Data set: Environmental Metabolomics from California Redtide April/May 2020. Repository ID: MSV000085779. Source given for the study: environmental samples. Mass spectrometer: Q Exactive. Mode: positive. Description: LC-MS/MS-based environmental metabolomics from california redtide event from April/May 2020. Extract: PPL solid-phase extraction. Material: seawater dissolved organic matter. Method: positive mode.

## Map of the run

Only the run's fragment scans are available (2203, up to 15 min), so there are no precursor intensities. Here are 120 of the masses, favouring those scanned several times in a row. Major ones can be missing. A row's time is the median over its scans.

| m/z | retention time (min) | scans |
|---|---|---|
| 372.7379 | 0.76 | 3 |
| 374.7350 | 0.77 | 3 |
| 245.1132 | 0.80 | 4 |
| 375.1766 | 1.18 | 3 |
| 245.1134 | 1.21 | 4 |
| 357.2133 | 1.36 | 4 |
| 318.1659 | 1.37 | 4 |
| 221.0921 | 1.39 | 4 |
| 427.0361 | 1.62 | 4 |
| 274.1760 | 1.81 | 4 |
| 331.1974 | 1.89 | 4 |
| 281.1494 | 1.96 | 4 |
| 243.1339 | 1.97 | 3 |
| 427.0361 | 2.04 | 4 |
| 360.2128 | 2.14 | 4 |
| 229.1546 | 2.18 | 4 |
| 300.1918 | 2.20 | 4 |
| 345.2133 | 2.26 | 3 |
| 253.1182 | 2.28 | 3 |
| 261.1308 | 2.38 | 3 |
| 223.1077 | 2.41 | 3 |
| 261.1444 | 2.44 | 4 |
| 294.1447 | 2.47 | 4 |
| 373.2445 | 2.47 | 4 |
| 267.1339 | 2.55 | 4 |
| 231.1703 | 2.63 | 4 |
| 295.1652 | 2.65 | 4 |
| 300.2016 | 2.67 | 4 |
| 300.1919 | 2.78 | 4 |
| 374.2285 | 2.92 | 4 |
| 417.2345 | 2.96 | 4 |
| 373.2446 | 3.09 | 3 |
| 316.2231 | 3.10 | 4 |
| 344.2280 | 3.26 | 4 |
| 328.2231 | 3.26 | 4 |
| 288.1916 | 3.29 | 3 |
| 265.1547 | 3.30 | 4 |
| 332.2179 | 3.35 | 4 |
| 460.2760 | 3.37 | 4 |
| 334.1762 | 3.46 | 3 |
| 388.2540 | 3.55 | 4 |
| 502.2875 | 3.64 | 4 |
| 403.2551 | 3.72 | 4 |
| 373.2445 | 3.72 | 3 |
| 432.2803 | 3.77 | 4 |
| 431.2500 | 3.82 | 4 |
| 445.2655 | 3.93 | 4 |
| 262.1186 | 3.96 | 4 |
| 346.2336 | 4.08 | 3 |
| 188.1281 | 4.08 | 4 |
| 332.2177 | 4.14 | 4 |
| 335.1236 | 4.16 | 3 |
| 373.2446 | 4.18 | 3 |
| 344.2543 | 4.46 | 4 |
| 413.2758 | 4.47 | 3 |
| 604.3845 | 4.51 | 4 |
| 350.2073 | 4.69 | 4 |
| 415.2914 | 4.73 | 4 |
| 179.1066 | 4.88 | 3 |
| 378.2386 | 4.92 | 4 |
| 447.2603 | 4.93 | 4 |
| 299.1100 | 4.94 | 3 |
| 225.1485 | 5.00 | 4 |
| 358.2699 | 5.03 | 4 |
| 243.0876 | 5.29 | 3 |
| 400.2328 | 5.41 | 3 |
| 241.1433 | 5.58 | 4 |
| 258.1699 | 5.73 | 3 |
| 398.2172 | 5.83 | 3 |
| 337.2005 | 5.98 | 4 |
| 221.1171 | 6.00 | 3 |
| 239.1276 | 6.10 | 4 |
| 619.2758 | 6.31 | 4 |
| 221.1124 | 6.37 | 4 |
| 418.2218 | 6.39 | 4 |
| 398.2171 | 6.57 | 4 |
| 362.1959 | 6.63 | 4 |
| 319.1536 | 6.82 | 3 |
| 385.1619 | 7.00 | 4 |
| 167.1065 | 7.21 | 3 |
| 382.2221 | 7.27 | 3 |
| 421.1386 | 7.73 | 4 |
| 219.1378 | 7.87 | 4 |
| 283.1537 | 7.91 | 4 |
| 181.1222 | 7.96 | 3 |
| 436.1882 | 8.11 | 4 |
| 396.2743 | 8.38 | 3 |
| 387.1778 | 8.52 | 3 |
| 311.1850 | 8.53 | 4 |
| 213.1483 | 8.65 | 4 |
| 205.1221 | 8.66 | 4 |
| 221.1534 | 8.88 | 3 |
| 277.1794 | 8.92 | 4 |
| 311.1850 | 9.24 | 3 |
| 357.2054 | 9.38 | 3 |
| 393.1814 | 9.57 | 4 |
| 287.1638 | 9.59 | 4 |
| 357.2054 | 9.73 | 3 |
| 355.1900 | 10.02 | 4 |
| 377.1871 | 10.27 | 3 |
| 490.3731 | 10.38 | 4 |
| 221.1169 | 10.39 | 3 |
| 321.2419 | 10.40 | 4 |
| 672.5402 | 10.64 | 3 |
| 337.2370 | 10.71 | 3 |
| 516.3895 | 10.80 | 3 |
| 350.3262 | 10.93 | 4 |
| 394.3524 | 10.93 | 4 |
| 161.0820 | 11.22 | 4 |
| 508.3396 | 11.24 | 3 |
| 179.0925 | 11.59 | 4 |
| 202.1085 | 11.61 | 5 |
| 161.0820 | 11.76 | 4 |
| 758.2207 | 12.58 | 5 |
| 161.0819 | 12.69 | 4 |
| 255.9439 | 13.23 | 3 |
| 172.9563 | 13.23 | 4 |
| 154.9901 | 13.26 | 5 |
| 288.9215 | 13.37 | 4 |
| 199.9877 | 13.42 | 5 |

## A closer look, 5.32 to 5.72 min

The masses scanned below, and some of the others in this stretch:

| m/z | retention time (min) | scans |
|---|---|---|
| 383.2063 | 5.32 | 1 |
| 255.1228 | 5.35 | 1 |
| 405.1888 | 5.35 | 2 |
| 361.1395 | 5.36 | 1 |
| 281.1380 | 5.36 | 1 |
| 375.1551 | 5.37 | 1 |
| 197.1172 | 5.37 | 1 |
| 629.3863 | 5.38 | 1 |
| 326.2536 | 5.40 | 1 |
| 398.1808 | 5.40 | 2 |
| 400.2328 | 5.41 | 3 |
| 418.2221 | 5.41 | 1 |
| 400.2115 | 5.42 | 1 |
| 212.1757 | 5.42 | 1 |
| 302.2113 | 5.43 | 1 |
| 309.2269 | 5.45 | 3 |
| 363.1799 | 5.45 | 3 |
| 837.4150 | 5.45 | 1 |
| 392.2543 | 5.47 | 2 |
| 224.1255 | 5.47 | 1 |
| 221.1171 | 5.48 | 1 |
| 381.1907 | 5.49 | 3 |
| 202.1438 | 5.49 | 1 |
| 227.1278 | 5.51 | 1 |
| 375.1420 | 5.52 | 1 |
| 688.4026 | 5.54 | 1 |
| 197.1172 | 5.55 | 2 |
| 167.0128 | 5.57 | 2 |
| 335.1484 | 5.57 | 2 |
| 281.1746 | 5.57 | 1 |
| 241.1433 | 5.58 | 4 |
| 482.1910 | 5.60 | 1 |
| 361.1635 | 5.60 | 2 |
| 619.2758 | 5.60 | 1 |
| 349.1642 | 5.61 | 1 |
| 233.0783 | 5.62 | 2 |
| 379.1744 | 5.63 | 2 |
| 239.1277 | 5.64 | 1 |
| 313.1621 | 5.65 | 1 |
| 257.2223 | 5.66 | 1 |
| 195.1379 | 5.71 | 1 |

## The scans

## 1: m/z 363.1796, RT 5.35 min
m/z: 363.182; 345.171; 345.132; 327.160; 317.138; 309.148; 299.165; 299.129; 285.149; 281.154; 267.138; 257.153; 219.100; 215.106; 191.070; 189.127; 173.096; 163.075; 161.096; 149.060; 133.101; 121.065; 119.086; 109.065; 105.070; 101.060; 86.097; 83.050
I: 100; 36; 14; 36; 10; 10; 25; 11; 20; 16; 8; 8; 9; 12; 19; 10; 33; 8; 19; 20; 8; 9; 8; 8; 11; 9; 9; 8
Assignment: Precursor ion composition C20H27O6+; no structure assigned.
Peaks: 83.050: C5H7O+; 101.060: C5H9O2+; 105.070: C8H9+; 109.065: C7H9O+; 119.086: C9H11+; 121.065: C8H9O+; 133.101: C10H13+; 149.060: C9H9O2+; 161.096: C11H13O+; 163.075: C10H11O2+; 173.096: C12H13O+; 189.127: C13H17O+; 191.070: C11H11O3+; 215.106: C14H15O2+; 267.138: C18H19O2+; 281.154: C19H21O2+; 285.149: C18H21O3+ loss of C2H6O3; 299.129: C18H19O4+; 299.165: C19H23O3+ loss of CH2O2 + H2O; 309.148: C20H21O3+ loss of 3 H2O; 317.138: C18H21O5+ loss of C2H6O; 327.160: C20H23O4+ loss of 2 H2O; 345.171: C20H25O5+ loss of H2O; 363.182: C20H27O6+ precursor

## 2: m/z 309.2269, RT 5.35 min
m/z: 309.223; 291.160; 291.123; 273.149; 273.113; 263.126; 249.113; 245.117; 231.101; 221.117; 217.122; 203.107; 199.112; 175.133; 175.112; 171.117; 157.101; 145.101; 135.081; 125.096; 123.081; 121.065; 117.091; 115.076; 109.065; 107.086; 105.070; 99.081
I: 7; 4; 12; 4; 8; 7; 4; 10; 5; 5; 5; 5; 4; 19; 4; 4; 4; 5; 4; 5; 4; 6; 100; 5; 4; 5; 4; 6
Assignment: Likely formula C15H32O6 ([M+H]+, ion C15H33O6+). (p = 0.96).
Peaks: 99.081: C6H11O+; 107.086: C8H11+; 115.076: C6H11O2+; 117.091: C6H13O2+; 121.065: C8H9O+; 123.081: C8H11O+; 125.096: C8H13O+; 145.101: C11H13+; 157.101: C12H13+; 175.133: C9H19O3+

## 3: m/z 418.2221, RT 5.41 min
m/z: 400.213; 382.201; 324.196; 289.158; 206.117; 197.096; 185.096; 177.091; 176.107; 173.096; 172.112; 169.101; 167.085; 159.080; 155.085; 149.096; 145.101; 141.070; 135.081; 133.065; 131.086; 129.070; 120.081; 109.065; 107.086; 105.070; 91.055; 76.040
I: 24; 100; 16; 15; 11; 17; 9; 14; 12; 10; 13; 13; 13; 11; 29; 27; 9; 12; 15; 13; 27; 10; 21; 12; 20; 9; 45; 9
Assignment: The ion is C23H32NO6+. (p = 0.99).
Peaks: 76.040: C2H6NO2+; 91.055: C7H7+; 105.070: C8H9+; 107.086: C8H11+; 109.065: C7H9O+; 120.081: C8H10N+; 129.070: C10H9+; 131.086: C10H11+; 133.065: C9H9O+; 135.081: C9H11O+; 141.070: C11H9+; 145.101: C11H13+; 149.096: C10H13O+; 155.085: C12H11+; 159.080: C11H11O+; 167.085: C13H11+; 169.101: C13H13+; 172.112: C12H14N+; 173.096: C12H13O+; 176.107: C11H14NO+; 177.091: C11H13O2+; 185.096: C13H13O+; 197.096: C14H13O+; 206.117: C12H16NO2+; 289.158: C21H21O+; 324.196: C21H26NO2+ loss of C2H6O4; 382.201: C23H28NO4+ loss of 2 H2O; 400.213: C23H30NO5+ loss of H2O

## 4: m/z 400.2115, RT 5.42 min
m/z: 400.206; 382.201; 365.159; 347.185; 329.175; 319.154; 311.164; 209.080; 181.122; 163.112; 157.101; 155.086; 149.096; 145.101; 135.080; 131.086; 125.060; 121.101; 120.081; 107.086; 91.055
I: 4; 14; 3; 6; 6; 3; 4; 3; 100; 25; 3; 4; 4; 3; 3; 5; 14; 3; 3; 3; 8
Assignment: The ion is C23H30NO5+. (p = 0.94).
Peaks: 91.055: C7H7+; 125.060: C7H9O2+; 131.086: C10H11+; 149.096: C10H13O+; 155.086: C12H11+; 163.112: C11H15O+; 181.122: C11H17O2+; 311.164: C20H23O3+ loss of C3H7NO2; 329.175: C20H25O4+ loss of C3H5NO; 347.185: C20H27O5+ loss of C3H3N; 382.201: C23H28NO4+ loss of H2O

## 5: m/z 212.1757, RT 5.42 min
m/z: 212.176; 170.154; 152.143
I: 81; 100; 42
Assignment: Likely formula C11H21N3O ([M+H]+, ion C11H22N3O+). (p = 0.82).
Peaks: 152.143: C10H18N+ loss of CH4N2O; 170.154: C10H20NO+ loss of CH2N2; 212.176: C11H22N3O+ precursor

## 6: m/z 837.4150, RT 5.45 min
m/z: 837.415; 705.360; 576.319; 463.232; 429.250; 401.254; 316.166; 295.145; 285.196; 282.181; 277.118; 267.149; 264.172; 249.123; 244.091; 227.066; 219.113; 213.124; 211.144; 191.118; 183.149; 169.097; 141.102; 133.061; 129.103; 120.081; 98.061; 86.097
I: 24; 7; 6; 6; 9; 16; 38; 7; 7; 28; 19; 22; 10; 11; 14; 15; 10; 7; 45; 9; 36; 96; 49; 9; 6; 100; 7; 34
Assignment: Likely formula C41H56N8O11 ([M+H]+, ion C41H57N8O11+). (p = 0.94).
Peaks: 86.097: C5H12N+; 98.061: C5H8NO+; 120.081: C8H10N+; 129.103: C6H13N2O+; 133.061: C4H9N2O3+; 141.102: C7H13N2O+; 169.097: C8H13N2O2+; 183.149: C10H19N2O+; 191.118: C11H15N2O+; 211.144: C11H19N2O2+; 213.124: C10H17N2O3+; 219.113: C12H15N2O2+; 244.091: C7H12N6O4+•; 249.123: C13H17N2O3+; 264.172: C14H22N3O2+; 267.149: C17H19N2O+; 277.118: C14H17N2O4+; 282.181: C14H24N3O3+; 285.196: C18H25N2O+; 295.145: C18H19N2O2+; 316.166: C17H22N3O3+; 463.232: C25H35O8+; 837.415: C41H57N8O11+ precursor

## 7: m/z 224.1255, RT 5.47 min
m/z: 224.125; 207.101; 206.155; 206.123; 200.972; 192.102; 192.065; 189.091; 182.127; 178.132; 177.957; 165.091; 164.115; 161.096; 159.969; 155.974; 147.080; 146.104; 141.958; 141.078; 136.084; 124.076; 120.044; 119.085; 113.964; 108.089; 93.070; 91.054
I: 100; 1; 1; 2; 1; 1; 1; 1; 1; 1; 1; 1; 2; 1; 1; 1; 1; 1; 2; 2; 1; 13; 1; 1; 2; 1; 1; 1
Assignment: Likely formula C10H19NO3 ([M+Na]+, ion C10H19NNaO3+). Another ion of the same compound would help confirm this. (p = 0.93).
Peaks: 91.054: C7H7+; 93.070: C7H9+; 119.085: C9H11+; 124.076: C7H10NO+; 147.080: C10H11O+; 165.091: C10H13O2+; 224.125: C10H19NNaO3+ precursor

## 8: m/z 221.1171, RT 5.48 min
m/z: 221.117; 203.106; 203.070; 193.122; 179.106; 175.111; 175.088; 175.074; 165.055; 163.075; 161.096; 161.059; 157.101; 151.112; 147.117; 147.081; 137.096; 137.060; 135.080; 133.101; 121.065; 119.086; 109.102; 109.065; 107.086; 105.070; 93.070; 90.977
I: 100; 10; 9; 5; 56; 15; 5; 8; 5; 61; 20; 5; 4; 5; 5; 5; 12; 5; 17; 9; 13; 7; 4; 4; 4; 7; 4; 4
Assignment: The ion is C13H17O3+. (p = 1.00).
Peaks: 93.070: C7H9+; 105.070: C8H9+; 107.086: C8H11+; 109.065: C7H9O+; 109.102: C8H13+; 119.086: C9H11+; 121.065: C8H9O+; 133.101: C10H13+ loss of C3H4O3; 135.080: C9H11O+ loss of C4H6O2; 137.060: C8H9O2+ loss of C5H8O; 137.096: C9H13O+ loss of C4H4O2; 147.081: C10H11O+ loss of C3H6O2; 147.117: C11H15+ loss of C2H2O3; 151.112: C10H15O+ loss of C3H2O2; 157.101: C12H13+ loss of CH2O2 + H2O; 161.059: C10H9O2+ loss of C3H8O; 161.096: C11H13O+ loss of C2H4O2; 163.075: C10H11O2+ loss of C3H6O; 165.055: C9H9O3+ loss of C4H8; 175.111: C12H15O+ loss of CH2O2; 179.106: C11H15O2+ loss of C2H2O; 193.122: C12H17O2+ loss of CO; 203.106: C13H15O2+ loss of H2O; 221.117: C13H17O3+ precursor

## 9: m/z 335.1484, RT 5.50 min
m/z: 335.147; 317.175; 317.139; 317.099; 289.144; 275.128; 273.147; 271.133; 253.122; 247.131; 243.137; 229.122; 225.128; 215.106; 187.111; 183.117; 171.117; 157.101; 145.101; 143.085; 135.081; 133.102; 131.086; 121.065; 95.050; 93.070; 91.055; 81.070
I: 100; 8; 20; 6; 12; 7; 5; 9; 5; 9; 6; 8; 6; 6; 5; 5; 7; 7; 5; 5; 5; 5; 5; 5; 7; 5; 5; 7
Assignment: Losses from the precursor: H2O to 317.139, CH2O2 to 289.144, C2H4O2 to 275.128, CH2O2 + H2O to 271.133. Low-mass fragments fit 171.117 C13H15+, 145.101 C11H13+, 143.085 C11H11+, 135.081 C9H11O+, 133.102 C10H13+, 131.086 C10H11+, 121.065 C8H9O+, 95.050 C6H7O+, 93.070 C7H9+, 91.055 C7H7+, 81.070 C6H9+.

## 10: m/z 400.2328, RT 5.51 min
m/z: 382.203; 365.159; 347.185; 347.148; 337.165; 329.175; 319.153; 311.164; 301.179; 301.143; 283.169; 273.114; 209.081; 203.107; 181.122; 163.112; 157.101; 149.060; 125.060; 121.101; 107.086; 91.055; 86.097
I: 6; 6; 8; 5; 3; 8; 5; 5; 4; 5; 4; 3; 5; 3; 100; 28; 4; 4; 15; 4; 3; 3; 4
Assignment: Likely formula C20H30O7 ([M+NH4]+, ion C20H34NO7+). This scan alone may not settle the call. (p = 0.77).
Peaks: 125.060: C7H9O2+; 149.060: C9H9O2+; 163.112: C11H15O+; 181.122: C11H17O2+; 209.081: C11H13O4+; 301.143: C18H21O4+; 311.164: C20H23O3+; 319.153: C18H23O5+; 329.175: C20H25O4+; 347.185: C20H27O5+ loss of 2 H2O + NH3

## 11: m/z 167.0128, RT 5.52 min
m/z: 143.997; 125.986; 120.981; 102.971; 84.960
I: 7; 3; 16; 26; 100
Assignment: Reads as inorganic or metal-containing ion. (p = 0.80)

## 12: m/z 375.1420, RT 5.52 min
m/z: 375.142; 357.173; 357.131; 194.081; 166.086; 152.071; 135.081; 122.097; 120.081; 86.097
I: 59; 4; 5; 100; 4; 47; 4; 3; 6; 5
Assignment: Ion formula probably C18H24NaO7+. Another ion of the same compound would help confirm this. Much of the strong signal is not assigned to this ion.

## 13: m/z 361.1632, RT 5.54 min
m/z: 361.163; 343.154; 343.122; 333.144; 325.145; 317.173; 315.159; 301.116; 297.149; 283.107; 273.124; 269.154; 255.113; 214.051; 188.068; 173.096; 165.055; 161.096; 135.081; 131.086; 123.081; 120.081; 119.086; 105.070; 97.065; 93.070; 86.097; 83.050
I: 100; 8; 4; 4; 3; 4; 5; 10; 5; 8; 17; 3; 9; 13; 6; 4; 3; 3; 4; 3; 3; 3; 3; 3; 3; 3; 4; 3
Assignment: Losses from the precursor: H2O to 343.154, CO2 to 317.173, CH2O2 to 315.159, CH2O2 + H2O to 297.149. Low-mass fragments fit 135.081 C9H11O+, 131.086 C10H11+, 123.081 C8H11O+, 120.081 C8H10N+, 119.086 C9H11+, 105.070 C8H9+, 97.065 C6H9O+, 93.070 C7H9+, 86.097 C5H12N+, 83.050 C5H7O+.

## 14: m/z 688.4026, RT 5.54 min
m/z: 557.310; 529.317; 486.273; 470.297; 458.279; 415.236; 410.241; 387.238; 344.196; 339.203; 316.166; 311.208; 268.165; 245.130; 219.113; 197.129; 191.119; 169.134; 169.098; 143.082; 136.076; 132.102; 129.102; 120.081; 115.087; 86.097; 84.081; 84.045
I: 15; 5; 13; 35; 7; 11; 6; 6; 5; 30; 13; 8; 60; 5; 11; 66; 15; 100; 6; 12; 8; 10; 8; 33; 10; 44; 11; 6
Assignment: Likely formula C34H53N7O8 ([M+H]+, ion C34H54N7O8+). (p = 0.89).
Peaks: 84.045: C4H6NO+; 84.081: C5H10N+; 86.097: C5H12N+; 115.087: C5H11N2O+; 120.081: C8H10N+; 129.102: C6H13N2O+; 132.102: C6H14NO2+; 136.076: C8H10NO+; 143.082: C6H11N2O2+; 169.098: C8H13N2O2+; 169.134: C9H17N2O+; 191.119: C11H15N2O+; 197.129: C10H17N2O2+; 219.113: C12H15N2O2+; 245.130: C14H17N2O2+; 268.165: C13H22N3O3+; 311.208: C15H27N4O3+; 316.166: C17H22N3O3+; 339.203: C16H27N4O4+; 387.238: C20H35O7+; 410.241: C19H32N5O5+; 415.236: C22H31N4O4+; 470.297: C22H40N5O6+

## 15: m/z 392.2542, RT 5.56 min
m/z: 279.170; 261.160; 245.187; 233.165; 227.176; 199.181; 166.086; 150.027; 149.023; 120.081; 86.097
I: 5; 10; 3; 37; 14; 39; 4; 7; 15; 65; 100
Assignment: Tentatively Leu-Leu-Phe, CC(C)CC(N)C(=O)NC(CC(C)C)C(=O)NC(Cc1ccccc1)C(=O)O or a related isomer (C21H33N3O4, [M+H]+). (p = 0.52). Likely class: Polypeptides.
Peaks: 86.097: C5H12N+; 120.081: C8H10N+; 149.023: C8H5O3+; 166.086: C9H12NO2+; 199.181: C11H23N2O+; 227.176: C12H23N2O2+; 233.165: C14H21N2O+; 261.160: C15H21N2O2+; 279.170: C15H23N2O3+
Chance of each structure for C21H33N3O4 [M+H]+: 0.21 Leu-Leu-Phe, CC(C)CC(N)C(=O)NC(CC(C)C)C(=O)NC(Cc1ccccc1)C(=O)O; 0.05 Ile-Leu-Phe, CCC(C)C(N)C(=O)NC(CC(C)C)C(=O)NC(Cc1ccccc1)C(=O)O; 0.05 Leu-Ile-Phe, CCC(C)C(NC(=O)C(N)CC(C)C)C(=O)NC(Cc1ccccc1)C(=O)O; 0.04 Ile-Ile-Phe, CCC(C)C(N)C(=O)NC(C(=O)NC(Cc1ccccc1)C(=O)O)C(C)CC; 0.65 not listed

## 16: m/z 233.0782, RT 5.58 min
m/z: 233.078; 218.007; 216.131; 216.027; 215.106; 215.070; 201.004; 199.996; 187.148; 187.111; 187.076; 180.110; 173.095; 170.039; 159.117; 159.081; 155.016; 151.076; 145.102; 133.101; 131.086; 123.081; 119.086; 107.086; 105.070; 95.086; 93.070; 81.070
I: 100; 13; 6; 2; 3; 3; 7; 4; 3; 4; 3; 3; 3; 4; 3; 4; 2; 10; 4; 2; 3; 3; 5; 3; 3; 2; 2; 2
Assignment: Ion formula probably C11H14NaO4+. This scan alone may not settle the call.

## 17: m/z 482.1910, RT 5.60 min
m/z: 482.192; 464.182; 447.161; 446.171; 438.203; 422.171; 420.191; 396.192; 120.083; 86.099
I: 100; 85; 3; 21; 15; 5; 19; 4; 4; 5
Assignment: Likely formula C25H27N3O7 ([M+H]+, ion C25H28N3O7+). (p = 0.73).
Peaks: 396.192: C22H26N3O4+ loss of C3H2O3; 420.191: C24H26N3O4+ loss of CH2O3; 422.171: C23H24N3O5+ loss of C2H4O2; 438.203: C24H28N3O5+ loss of CO2; 446.171: C25H24N3O5+ loss of 2 H2O; 464.182: C25H26N3O6+ loss of H2O; 482.192: C25H28N3O7+ precursor

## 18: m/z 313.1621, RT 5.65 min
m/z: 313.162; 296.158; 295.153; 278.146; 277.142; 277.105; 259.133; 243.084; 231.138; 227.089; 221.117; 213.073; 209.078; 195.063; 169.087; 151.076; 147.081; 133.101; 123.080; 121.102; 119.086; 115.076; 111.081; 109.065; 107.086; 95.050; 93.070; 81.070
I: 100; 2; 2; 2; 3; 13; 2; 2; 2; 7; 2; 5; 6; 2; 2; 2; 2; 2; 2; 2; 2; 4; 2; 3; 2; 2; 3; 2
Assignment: Ion formula probably C14H26NaO6+. (p = 0.59).
Peaks: 81.070: C6H9+; 93.070: C7H9+; 95.050: C6H7O+; 107.086: C8H11+; 109.065: C7H9O+; 111.081: C7H11O+; 115.076: C6H11O2+; 119.086: C9H11+; 121.102: C9H13+; 123.080: C8H11O+; 133.101: C10H13+; 147.081: C10H11O+; 151.076: C9H11O2+; 169.087: C9H13O3+; 195.063: C8H12NaO4+; 209.078: C9H14NaO4+; 213.073: C8H14NaO5+; 221.117: C13H17O3+; 227.089: C9H16NaO5+ loss of C5H10O; 243.084: C9H16NaO6+ loss of C5H10; 313.162: C14H26NaO6+ precursor

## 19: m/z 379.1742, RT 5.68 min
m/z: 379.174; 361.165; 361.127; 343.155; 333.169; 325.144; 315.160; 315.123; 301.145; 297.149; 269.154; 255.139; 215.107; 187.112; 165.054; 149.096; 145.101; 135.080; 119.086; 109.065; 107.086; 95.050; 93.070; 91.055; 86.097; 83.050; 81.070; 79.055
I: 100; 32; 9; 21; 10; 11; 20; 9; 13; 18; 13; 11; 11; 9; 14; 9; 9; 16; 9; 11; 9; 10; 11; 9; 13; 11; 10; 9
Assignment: Losses from the precursor: H2O to 361.165, 2 H2O to 343.155, 3 H2O to 325.144, CH2O2 + H2O to 315.160. Low-mass fragments fit 149.096 C10H13O+, 145.101 C11H13+, 135.080 C9H11O+, 119.086 C9H11+, 109.065 C7H9O+, 107.086 C8H11+, 95.050 C6H7O+, 93.070 C7H9+, 91.055 C7H7+, 86.097 C5H12N+, 83.050 C5H7O+, 81.070 C6H9+, 79.055 C6H7+.

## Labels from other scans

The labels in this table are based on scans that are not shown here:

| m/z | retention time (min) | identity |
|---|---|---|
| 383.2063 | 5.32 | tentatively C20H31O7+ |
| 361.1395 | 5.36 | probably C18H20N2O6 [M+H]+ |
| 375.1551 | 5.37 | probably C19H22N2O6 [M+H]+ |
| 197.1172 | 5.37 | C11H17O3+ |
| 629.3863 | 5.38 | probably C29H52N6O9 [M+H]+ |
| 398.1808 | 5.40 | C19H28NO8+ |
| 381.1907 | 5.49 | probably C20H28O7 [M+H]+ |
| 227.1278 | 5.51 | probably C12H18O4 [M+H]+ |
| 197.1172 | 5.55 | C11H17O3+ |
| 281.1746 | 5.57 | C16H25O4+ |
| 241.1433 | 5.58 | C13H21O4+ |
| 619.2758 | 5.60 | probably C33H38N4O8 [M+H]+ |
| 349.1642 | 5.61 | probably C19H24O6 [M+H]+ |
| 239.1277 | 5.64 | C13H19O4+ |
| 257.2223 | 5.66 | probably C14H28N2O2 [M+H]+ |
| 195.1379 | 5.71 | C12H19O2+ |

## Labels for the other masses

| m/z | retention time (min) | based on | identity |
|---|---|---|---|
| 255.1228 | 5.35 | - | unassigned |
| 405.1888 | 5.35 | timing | probably [M+Na]+ of the molecule that gives 400.2328 (C20H30O7) |
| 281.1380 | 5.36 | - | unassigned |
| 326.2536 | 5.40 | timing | probably [M+NH4]+ of the molecule that gives 309.2269 (C15H32O6) |
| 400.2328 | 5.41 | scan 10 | probably C20H30O7 [M+NH4]+ |
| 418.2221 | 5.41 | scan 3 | C23H32NO6+ |
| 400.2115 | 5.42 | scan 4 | C23H30NO5+ |
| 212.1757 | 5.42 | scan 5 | probably C11H21N3O [M+H]+ |
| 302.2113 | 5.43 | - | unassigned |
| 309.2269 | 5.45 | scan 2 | probably C15H32O6 [M+H]+ |
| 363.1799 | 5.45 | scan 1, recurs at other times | C20H27O6+ (perhaps background, or a peak's tail) |
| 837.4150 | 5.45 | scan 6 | probably C41H56N8O11 [M+H]+ |
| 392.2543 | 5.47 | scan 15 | tentatively Leu-Leu-Phe or an isomer, C21H33N3O4 [M+H]+ |
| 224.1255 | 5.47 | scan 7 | probably C10H19NO3 [M+Na]+ |
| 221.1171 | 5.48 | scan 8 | C13H17O3+ |
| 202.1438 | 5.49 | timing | probably [M+H]+ of the molecule that gives 224.1255 (C10H19NO3) |
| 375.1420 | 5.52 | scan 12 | tentatively C18H24NaO7+ (the spectrum may be mixed) |
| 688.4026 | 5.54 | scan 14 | probably C34H53N7O8 [M+H]+ |
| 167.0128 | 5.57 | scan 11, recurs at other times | probably an inorganic or metal-containing ion (perhaps background, or a peak's tail) |
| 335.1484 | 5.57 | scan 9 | unassigned |
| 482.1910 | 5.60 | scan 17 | probably C25H27N3O7 [M+H]+ |
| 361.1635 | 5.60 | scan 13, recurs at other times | unassigned (perhaps background, or a peak's tail) |
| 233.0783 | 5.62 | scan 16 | tentatively C11H14NaO4+ |
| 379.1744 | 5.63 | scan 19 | unassigned |
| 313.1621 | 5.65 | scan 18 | tentatively C14H26NaO6+ |

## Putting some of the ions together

- At 5.41 min, 2 masses probably come from one molecule, C20H30O7: 400.2328 [M+NH4]+ and 405.1888 [M+Na]+.
- At 5.45 min, 2 masses probably come from one molecule, C15H32O6: 309.2269 [M+H]+ and 326.2536 [M+NH4]+.
- At 5.47 min, 2 masses probably come from one molecule, C10H19NO3: 224.1255 [M+Na]+ and 202.1438 [M+H]+.